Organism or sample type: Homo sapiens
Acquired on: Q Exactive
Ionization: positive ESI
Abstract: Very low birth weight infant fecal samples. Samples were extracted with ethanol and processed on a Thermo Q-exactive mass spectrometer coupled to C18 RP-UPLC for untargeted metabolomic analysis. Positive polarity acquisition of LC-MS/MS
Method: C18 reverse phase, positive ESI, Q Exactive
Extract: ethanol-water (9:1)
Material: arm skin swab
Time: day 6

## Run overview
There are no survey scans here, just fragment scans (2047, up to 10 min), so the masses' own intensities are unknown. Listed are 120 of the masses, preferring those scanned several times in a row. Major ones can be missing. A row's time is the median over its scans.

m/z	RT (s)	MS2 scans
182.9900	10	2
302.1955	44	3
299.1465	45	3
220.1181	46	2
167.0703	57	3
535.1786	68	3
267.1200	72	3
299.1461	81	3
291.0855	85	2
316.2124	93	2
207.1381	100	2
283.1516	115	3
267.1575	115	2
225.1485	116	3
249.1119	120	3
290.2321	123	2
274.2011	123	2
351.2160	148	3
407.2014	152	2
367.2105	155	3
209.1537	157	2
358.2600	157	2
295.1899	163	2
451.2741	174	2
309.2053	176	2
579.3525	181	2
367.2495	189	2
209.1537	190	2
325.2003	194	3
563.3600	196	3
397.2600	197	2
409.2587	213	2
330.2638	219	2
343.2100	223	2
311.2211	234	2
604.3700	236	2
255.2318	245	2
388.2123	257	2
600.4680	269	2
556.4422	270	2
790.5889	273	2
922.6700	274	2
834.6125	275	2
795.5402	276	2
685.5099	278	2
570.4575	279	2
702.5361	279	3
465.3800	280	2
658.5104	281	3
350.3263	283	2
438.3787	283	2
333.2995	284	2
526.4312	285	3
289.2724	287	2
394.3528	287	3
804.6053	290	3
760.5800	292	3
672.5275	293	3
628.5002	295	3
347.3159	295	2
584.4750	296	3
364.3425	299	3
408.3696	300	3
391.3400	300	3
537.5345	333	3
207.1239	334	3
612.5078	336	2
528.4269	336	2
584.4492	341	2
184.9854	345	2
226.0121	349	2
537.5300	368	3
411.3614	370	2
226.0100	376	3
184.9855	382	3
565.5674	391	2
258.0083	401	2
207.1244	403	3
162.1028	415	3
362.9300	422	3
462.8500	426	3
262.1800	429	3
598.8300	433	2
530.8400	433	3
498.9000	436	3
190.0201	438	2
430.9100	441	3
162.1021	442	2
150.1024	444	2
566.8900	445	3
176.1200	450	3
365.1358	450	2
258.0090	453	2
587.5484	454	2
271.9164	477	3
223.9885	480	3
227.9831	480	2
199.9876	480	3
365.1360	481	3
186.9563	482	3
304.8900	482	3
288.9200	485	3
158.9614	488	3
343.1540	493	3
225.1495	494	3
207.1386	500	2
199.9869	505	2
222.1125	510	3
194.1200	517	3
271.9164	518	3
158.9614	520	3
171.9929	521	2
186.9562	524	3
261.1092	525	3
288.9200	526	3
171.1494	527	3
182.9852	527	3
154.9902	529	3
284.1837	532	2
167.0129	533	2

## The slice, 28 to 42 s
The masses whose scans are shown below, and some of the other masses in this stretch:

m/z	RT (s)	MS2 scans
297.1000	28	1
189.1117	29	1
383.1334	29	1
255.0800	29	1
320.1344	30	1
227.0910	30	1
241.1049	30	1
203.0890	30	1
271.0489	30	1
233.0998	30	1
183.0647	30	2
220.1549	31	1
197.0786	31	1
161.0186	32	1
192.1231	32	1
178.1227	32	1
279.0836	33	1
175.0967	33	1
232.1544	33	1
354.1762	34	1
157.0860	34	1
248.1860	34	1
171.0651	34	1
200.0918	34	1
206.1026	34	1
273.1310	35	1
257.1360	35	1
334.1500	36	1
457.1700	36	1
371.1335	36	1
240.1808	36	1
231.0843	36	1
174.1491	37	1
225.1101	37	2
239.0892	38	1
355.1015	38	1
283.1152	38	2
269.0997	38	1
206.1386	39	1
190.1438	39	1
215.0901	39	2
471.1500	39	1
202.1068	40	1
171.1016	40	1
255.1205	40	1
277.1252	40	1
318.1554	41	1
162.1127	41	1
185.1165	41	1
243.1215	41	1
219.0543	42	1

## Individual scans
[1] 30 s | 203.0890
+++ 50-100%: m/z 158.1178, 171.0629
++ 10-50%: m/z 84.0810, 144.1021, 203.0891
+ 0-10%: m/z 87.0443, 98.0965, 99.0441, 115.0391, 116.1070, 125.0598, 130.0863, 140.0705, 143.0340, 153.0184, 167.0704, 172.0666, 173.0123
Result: Neutral losses: CH4O to 171.0629. Small ions: 98.0965 C6H12N+, 84.0810 C5H10N+. Often a marker: 84.0810 (lysine or pipecolate immonium); isomers are possible.

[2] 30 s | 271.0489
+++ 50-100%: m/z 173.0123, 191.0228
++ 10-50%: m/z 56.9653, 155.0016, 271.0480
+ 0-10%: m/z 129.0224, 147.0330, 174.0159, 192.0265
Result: Likely metal adduct ion.

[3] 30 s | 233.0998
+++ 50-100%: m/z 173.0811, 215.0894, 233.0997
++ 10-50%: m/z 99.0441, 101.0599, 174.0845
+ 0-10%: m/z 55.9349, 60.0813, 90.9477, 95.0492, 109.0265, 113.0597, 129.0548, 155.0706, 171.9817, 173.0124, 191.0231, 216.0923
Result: Ion formula probably C8H18NaO6+.
Peaks:
- 95.0492 C6H7O+
- 99.0441 C5H7O2+
- 101.0599 C5H9O2+
- 113.0597 C6H9O2+
- 129.0548 C6H9O3+
- 155.0706 C8H11O3+
- 173.0811 C8H13O4+
- 215.0894 C8H16NaO5+
- 233.0997 C8H18NaO6+ precursor

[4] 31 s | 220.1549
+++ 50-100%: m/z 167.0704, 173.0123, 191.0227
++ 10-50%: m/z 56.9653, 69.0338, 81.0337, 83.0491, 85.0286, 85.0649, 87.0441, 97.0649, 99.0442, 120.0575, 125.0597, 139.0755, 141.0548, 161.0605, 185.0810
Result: The ion is C10H22NO4+. A better scan would help confirm this.

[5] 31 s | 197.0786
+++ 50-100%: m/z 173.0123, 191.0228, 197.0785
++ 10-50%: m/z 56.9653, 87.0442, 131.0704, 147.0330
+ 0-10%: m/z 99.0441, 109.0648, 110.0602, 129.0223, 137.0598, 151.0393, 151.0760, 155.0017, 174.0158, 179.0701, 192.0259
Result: Ion formula probably C8H14NaO4+. A better scan would help confirm this. Some main peaks are unassigned, so the spectrum may be mixed.

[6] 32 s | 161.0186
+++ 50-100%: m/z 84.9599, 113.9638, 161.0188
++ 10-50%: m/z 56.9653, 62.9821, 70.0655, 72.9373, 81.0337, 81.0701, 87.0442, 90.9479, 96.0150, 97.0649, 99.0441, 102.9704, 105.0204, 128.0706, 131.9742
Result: Unassigned.

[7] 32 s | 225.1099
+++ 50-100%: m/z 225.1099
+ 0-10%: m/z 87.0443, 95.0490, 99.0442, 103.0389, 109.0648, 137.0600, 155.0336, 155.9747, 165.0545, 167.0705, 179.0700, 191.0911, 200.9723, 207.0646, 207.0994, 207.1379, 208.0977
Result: C10H18NaO4+; most likely C10H18O4 as [M+Na]+. No structure assigned.
Peaks:
- 87.0443 C4H7O2+
- 95.0490 C6H7O+
- 99.0442 C5H7O2+
- 103.0389 C4H7O3+
- 109.0648 C7H9O+
- 137.0600 C8H9O2+
- 207.0994 C10H16NaO3+
- 225.1099 C10H18NaO4+ precursor

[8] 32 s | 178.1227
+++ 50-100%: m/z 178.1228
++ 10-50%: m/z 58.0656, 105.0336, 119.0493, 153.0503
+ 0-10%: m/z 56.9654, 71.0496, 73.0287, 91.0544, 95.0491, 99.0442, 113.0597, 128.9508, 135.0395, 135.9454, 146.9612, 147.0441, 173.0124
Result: [M]+ of C11H16NO; a weak lead is trimethyl(phenacyl)azanium, C[N+](C)(C)CC(=O)c1ccccc1 or something close to it.
Structure candidates for C11H16NO [M]+, most likely first:
- 49% trimethyl(phenacyl)azanium, C[N+](C)(C)CC(=O)c1ccccc1
- 51% none of these
Peaks:
- 58.0656 C3H8N+
- 71.0496 C4H7O+
- 91.0544 C7H7+
- 95.0491 C6H7O+
- 105.0336 C7H5O+
- 119.0493 C8H7O+
- 178.1228 C11H16NO+ precursor

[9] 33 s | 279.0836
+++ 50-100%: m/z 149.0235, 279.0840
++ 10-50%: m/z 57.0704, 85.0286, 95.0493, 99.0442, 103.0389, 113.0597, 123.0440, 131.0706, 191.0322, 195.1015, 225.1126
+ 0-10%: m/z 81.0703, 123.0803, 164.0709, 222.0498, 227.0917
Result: Ion formula probably C12H16NaO6+.
Structure candidates for C12H16O6 [M+Na]+, most likely first:
- 26% phenylglucoside, OCC1OC(Oc2ccccc2)C(O)C(O)C1O
- 74% none of these
Peaks:
- 57.0704 C4H9+
- 81.0703 C6H9+
- 85.0286 C4H5O2+
- 95.0493 C6H7O+
- 99.0442 C5H7O2+
- 103.0389 C4H7O3+
- 113.0597 C6H9O2+
- 123.0440 C7H7O2+
- 131.0706 C6H11O3+
- 149.0235 C8H5O3+
- 191.0322 C8H8NaO4+
- 195.1015 C11H15O3+
- 227.0917 C11H15O5+
- 279.0840 C12H16NaO6+ precursor

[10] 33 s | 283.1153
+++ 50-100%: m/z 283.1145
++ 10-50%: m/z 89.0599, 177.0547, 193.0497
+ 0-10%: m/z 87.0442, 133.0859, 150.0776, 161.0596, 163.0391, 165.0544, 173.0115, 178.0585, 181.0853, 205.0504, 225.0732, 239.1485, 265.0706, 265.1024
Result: C12H20NaO6+; most likely C12H20O6 as [M+Na]+. No structure assigned.
Peaks:
- 87.0442 C4H7O2+
- 89.0599 C4H9O2+
- 133.0859 C6H13O3+
- 161.0596 C10H9O2+
- 163.0391 C9H7O3+
- 165.0544 C9H9O3+
- 177.0547 C10H9O3+
- 181.0853 C10H13O3+
- 225.0732 C9H14NaO5+
- 265.1024 C12H18NaO5+
- 283.1145 C12H20NaO6+ precursor

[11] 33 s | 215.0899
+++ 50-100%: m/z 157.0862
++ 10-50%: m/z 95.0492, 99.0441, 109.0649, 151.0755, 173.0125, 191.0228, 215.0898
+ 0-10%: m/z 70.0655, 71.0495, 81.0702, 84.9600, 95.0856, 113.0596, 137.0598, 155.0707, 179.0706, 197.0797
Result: C10H15O5+; most likely C10H14O5 as [M+H]+. No structure assigned. A better scan would help confirm this.
Peaks:
- 71.0495 C4H7O+
- 81.0702 C6H9+
- 95.0492 C6H7O+
- 95.0856 C7H11+
- 99.0441 C5H7O2+
- 109.0649 C7H9O+
- 113.0596 C6H9O2+
- 137.0598 C8H9O2+
- 151.0755 C9H11O2+
- 155.0707 C8H11O3+
- 157.0862 C8H13O3+
- 179.0706 C10H11O3+
- 197.0797 C10H13O4+
- 215.0898 C10H15O5+ precursor

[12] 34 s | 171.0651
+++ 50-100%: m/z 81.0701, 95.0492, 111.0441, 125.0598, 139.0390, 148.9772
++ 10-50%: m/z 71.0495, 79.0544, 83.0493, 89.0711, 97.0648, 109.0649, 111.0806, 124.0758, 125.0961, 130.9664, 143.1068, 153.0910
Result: C8H11O4+; most likely C8H10O4 as [M+H]+. No structure assigned.
Peaks:
- 71.0495 C4H7O+
- 79.0544 C6H7+
- 81.0701 C6H9+
- 83.0493 C5H7O+
- 95.0492 C6H7O+
- 97.0648 C6H9O+
- 109.0649 C7H9O+
- 111.0441 C6H7O2+
- 125.0598 C7H9O2+
- 139.0390 C7H7O3+

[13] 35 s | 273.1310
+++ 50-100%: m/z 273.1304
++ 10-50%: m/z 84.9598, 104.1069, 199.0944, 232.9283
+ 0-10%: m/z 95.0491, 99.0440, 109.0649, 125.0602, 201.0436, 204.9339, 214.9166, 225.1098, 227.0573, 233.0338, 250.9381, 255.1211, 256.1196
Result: The ion is C11H22NaO6+. A better scan would help confirm this.

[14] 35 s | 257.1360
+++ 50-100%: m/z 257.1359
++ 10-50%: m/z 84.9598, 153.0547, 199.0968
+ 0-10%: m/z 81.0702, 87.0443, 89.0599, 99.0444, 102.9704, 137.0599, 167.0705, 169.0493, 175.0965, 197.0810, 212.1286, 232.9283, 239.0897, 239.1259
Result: Neutral losses: H2O to 239.1259. Small ions: 89.0599 C4H9O2+, 87.0443 C4H7O2+, 81.0702 C6H9+. Often a marker: 89.0599 (polyethylene glycol unit); isomers are possible.

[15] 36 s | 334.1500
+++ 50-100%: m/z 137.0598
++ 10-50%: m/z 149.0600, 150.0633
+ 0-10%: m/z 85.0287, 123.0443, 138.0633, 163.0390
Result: Likely 2-Hydroxy-4-(2-hydroxyethyl)phenyl-beta-D-glucopyranoside, OCCc1ccc(OC2OC(CO)C(O)C(O)C2O)c(O)c1 or a close isomer (C14H20O8, [M+NH4]+). Likely class: Organooxygen compounds.
Peaks:
- 123.0443 C7H7O2+
- 137.0598 C8H9O2+
- 149.0600 C9H9O2+

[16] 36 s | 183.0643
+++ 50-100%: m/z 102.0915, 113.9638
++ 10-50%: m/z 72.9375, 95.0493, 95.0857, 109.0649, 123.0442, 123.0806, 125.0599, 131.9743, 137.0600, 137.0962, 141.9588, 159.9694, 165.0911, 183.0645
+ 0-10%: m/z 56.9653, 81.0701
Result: The ion is C9H11O4+. Some main peaks are unassigned, so the spectrum may be mixed.

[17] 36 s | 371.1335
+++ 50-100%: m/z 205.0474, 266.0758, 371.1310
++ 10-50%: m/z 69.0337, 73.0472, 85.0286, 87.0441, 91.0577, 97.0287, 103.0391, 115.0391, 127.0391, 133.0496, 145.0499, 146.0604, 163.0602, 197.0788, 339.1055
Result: Neutral losses: CH4O to 339.1055. Small ions: 115.0391 C5H7O3+, 103.0391 C4H7O3+, 87.0441 C4H7O2+, 85.0286 C4H5O2+.

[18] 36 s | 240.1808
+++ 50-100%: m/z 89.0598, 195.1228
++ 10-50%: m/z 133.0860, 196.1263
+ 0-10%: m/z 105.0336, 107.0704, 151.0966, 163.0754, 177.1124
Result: Likely 3,6,9,12-Tetraoxatetradecan-1-ol, CCOCCOCCOCCOCCO (C10H22O5, [M+NH4]+). Likely class: Organooxygen compounds.
Structure candidates for C10H22O5 [M+NH4]+, most likely first:
- 73% 3,6,9,12-Tetraoxatetradecan-1-ol, CCOCCOCCOCCOCCO
- 27% none of these
Peaks:
- 89.0598 C4H9O2+
- 107.0704 C4H11O3+ from *OCCOCCO
- 151.0966 C6H15O4+ from *OCCOCCOCCO
- 177.1124 C8H17O4+
- 195.1228 C8H19O5+

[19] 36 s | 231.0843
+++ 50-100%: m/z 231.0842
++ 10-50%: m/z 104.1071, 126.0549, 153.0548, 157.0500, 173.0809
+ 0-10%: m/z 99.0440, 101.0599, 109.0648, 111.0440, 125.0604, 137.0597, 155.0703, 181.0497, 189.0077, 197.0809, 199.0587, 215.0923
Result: C8H16NaO6+; most likely C8H16O6 as [M+Na]+. No structure assigned. A better scan would help confirm this.
Peaks:
- 99.0440 C5H7O2+
- 101.0599 C5H9O2+
- 109.0648 C7H9O+
- 111.0440 C6H7O2+
- 125.0604 C7H9O2+
- 137.0597 C8H9O2+
- 153.0548 C8H9O3+
- 155.0703 C8H11O3+
- 157.0500 C7H9O4+
- 173.0809 C8H13O4+
- 199.0587 C7H12NaO5+
- 231.0842 C8H16NaO6+ precursor

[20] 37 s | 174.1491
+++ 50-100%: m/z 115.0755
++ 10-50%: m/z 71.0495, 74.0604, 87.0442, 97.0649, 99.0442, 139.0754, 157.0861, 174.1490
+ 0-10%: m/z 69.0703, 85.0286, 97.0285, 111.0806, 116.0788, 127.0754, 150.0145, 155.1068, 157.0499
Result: [M+H]+ of C9H19NO2; best candidate, uncertain: CC1(C)CC(O)CC(C)(C)N1O.
Structure candidates for C9H19NO2 [M+H]+, most likely first:
- 54% CC1(C)CC(O)CC(C)(C)N1O
- 3% 3,3,7,7-tetramethyloxazepan-5-ol, CC1(C)CC(O)CC(C)(C)ON1
- 43% none of these
Peaks:
- 69.0703 C5H9+
- 71.0495 C4H7O+
- 74.0604 C3H8NO+
- 85.0286 C4H5O2+
- 87.0442 C4H7O2+
- 97.0649 C6H9O+
- 111.0806 C7H11O+
- 115.0755 C6H11O2+
- 174.1490 C9H20NO2+ precursor

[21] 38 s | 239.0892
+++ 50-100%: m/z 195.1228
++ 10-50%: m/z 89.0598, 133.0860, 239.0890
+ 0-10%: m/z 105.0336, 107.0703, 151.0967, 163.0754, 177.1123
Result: Ion formula probably C10H16NaO5+. A better scan would help confirm this. Some main peaks are unassigned, so the spectrum may be mixed.

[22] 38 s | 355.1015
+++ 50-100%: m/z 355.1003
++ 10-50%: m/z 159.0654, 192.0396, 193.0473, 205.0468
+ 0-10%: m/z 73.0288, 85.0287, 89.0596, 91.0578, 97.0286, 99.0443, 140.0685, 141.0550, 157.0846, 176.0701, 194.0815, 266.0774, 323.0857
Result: [M+Na]+ of C14H20O9; a weak lead is Leonuriside A, COc1cc(O)cc(OC)c1OC1OC(CO)C(O)C(O)C1O or something close to it. Likely class: Organooxygen compounds. A better scan would help confirm this.
Structure candidates for C14H20O9 [M+Na]+, most likely first:
- 28% Leonuriside A, COc1cc(O)cc(OC)c1OC1OC(CO)C(O)C(O)C1O
- 14% Koaburaside, COc1cc(OC2OC(CO)C(O)C(O)C2O)cc(OC)c1O
- 58% none of these
Peaks:
- 73.0288 C3H5O2+
- 85.0287 C4H5O2+
- 89.0596 C4H9O2+
- 97.0286 C5H5O2+
- 99.0443 C5H7O2+
- 141.0550 C7H9O3+
- 159.0654 C7H11O4+
- 193.0473 C8H10NaO4+
- 205.0468 C9H10NaO4+
- 355.1003 C14H20NaO9+ precursor

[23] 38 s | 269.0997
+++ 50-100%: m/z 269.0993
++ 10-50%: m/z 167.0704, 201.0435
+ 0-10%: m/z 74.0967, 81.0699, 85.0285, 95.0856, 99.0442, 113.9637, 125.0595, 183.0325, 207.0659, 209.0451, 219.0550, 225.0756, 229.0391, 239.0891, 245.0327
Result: C11H18NaO6+; most likely C11H18O6 as [M+Na]+. No structure assigned.

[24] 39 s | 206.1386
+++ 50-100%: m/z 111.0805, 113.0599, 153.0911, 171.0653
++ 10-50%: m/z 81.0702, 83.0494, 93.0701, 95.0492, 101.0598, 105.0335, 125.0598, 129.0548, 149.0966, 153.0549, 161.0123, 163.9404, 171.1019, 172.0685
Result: Ion formula probably C9H20NO4+.
Peaks:
- 81.0702 C6H9+
- 83.0494 C5H7O+
- 93.0701 C7H9+
- 95.0492 C6H7O+
- 101.0598 C5H9O2+
- 105.0335 C7H5O+
- 111.0805 C7H11O+
- 113.0599 C6H9O2+
- 125.0598 C7H9O2+
- 129.0548 C6H9O3+
- 153.0911 C9H13O2+
- 171.1019 C9H15O3+

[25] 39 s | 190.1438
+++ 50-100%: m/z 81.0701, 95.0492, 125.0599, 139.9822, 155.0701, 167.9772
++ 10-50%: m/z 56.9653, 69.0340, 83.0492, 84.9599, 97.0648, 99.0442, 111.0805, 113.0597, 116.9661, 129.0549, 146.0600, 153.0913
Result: C9H20NO3+; most likely C9H16O3 as [M+NH4]+. No structure assigned. Some main peaks are unassigned, so the spectrum may be mixed.

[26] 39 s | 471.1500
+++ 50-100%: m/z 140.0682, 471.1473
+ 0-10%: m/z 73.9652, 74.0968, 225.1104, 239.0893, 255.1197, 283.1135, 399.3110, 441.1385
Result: Ion formula probably C21H27O12+. This ion alone may not settle the call. Some main peaks are unassigned, so the spectrum may be mixed.

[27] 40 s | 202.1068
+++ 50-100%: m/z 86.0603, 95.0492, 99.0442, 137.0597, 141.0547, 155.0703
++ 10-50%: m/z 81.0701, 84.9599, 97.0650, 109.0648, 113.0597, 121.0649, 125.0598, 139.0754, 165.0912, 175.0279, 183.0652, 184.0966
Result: Likely 4-(4-oxopentanoylamino)butanoic acid, CC(=O)CCC(=O)NCCCC(=O)O (C9H15NO4, [M+H]+).
Structure candidates for C9H15NO4 [M+H]+, most likely first:
- 71% 4-(4-oxopentanoylamino)butanoic acid, CC(=O)CCC(=O)NCCCC(=O)O
- 29% none of these
Peaks:
- 81.0701 C6H9+
- 86.0603 C4H8NO+
- 95.0492 C6H7O+
- 97.0650 C6H9O+
- 99.0442 C5H7O2+ from *C(=O)CCC(C)=O
- 109.0648 C7H9O+
- 113.0597 C6H9O2+
- 121.0649 C8H9O+
- 125.0598 C7H9O2+
- 137.0597 C8H9O2+
- 139.0754 C8H11O2+
- 141.0547 C7H9O3+
- 155.0703 C8H11O3+
- 184.0966 C9H14NO3+

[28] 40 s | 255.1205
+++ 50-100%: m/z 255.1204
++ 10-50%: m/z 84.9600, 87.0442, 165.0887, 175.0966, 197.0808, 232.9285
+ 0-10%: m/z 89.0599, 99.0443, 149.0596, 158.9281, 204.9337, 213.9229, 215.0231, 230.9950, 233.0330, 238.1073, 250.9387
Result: Ion formula probably C11H20NaO5+. A better scan would help confirm this.

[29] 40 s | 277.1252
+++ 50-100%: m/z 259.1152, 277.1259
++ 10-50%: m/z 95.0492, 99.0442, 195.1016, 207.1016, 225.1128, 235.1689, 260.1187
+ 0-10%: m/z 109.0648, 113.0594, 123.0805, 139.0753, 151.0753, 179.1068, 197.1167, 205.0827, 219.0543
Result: C10H22NaO7+; most likely C10H22O7 as [M+Na]+. No structure assigned. A better scan would help confirm this.
Peaks:
- 95.0492 C6H7O+
- 99.0442 C5H7O2+
- 109.0648 C7H9O+
- 113.0594 C6H9O2+
- 139.0753 C8H11O2+
- 151.0753 C9H11O2+
- 197.1167 C9H18NaO3+
- 259.1152 C10H20NaO6+
- 277.1259 C10H22NaO7+ precursor

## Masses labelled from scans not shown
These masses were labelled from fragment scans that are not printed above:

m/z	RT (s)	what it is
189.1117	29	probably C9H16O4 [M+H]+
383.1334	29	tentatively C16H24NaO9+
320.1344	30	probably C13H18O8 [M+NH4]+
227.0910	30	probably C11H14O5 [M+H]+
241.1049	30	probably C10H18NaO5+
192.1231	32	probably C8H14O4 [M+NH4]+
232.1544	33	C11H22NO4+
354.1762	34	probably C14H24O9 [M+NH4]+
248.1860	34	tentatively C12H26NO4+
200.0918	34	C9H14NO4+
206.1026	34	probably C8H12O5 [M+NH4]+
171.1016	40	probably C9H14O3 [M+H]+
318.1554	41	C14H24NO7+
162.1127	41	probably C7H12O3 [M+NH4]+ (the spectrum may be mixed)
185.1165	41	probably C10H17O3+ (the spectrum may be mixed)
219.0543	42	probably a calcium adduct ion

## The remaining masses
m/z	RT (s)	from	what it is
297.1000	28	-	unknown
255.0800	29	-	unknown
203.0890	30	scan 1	unknown
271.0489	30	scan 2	probably a metal adduct ion
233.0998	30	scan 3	tentatively C8H18NaO6+
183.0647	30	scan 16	probably C9H11O4+ (the spectrum may be mixed)
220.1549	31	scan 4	probably C10H22NO4+
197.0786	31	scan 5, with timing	probably [M+Na]+ of the molecule that gives 192.1231 (C8H14O4)
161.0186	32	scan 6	unknown
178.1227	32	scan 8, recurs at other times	tentatively trimethyl(phenacyl)azanium or an isomer, C11H16NO [M]+ (perhaps background, or a peak's tail)
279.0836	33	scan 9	tentatively C12H16NaO6+
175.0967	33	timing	probably [M+H]+ of the molecule that gives 192.1231 (C8H14O4)
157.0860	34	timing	probably [M+H-H2O]+ of the molecule that gives 192.1231 (C8H14O4)
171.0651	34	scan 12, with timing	probably [M+H-H2O]+ of the molecule that gives 206.1026 (C8H12O5)
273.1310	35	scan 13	probably C11H22NaO6+
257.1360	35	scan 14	unknown
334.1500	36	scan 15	likely 2-Hydroxy-4-(2-hydroxyethyl)phenyl-beta-D-glucopyranoside or an isomer, C14H20O8 [M+NH4]+
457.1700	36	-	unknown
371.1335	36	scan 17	unknown
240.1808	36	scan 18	likely 3,6,9,12-Tetraoxatetradecan-1-ol, C10H22O5 [M+NH4]+, usually a lab contaminant
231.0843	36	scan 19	probably C8H16O6 [M+Na]+
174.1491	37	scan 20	tentatively CC1(C)CC(O)CC(C)(C)N1O, C9H19NO2 [M+H]+
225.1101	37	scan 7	probably C10H18O4 [M+Na]+
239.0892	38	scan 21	tentatively C10H16NaO5+ (the spectrum may be mixed)
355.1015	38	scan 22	tentatively Leonuriside A or an isomer, C14H20O9 [M+Na]+
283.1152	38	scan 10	probably C12H20O6 [M+Na]+
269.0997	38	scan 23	probably C11H18O6 [M+Na]+
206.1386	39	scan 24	tentatively C9H20NO4+
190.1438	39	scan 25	probably C9H16O3 [M+NH4]+ (the spectrum may be mixed)
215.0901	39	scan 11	probably C10H14O5 [M+H]+
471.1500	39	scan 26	tentatively C21H27O12+ (the spectrum may be mixed)
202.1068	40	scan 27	likely 4-(4-oxopentanoylamino)butanoic acid, C9H15NO4 [M+H]+
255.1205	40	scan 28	tentatively C11H20NaO5+
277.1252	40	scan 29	probably C10H22O7 [M+Na]+
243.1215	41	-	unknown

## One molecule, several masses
- At 32 s, 4 masses probably come from one molecule, C8H14O4: 192.1231 [M+NH4]+, 175.0967 [M+H]+, 197.0786 [M+Na]+ and 157.0860 [M+H-H2O]+.
- At 34 s, 2 masses probably come from one molecule, C8H12O5: 206.1026 [M+NH4]+ and 171.0651 [M+H-H2O]+.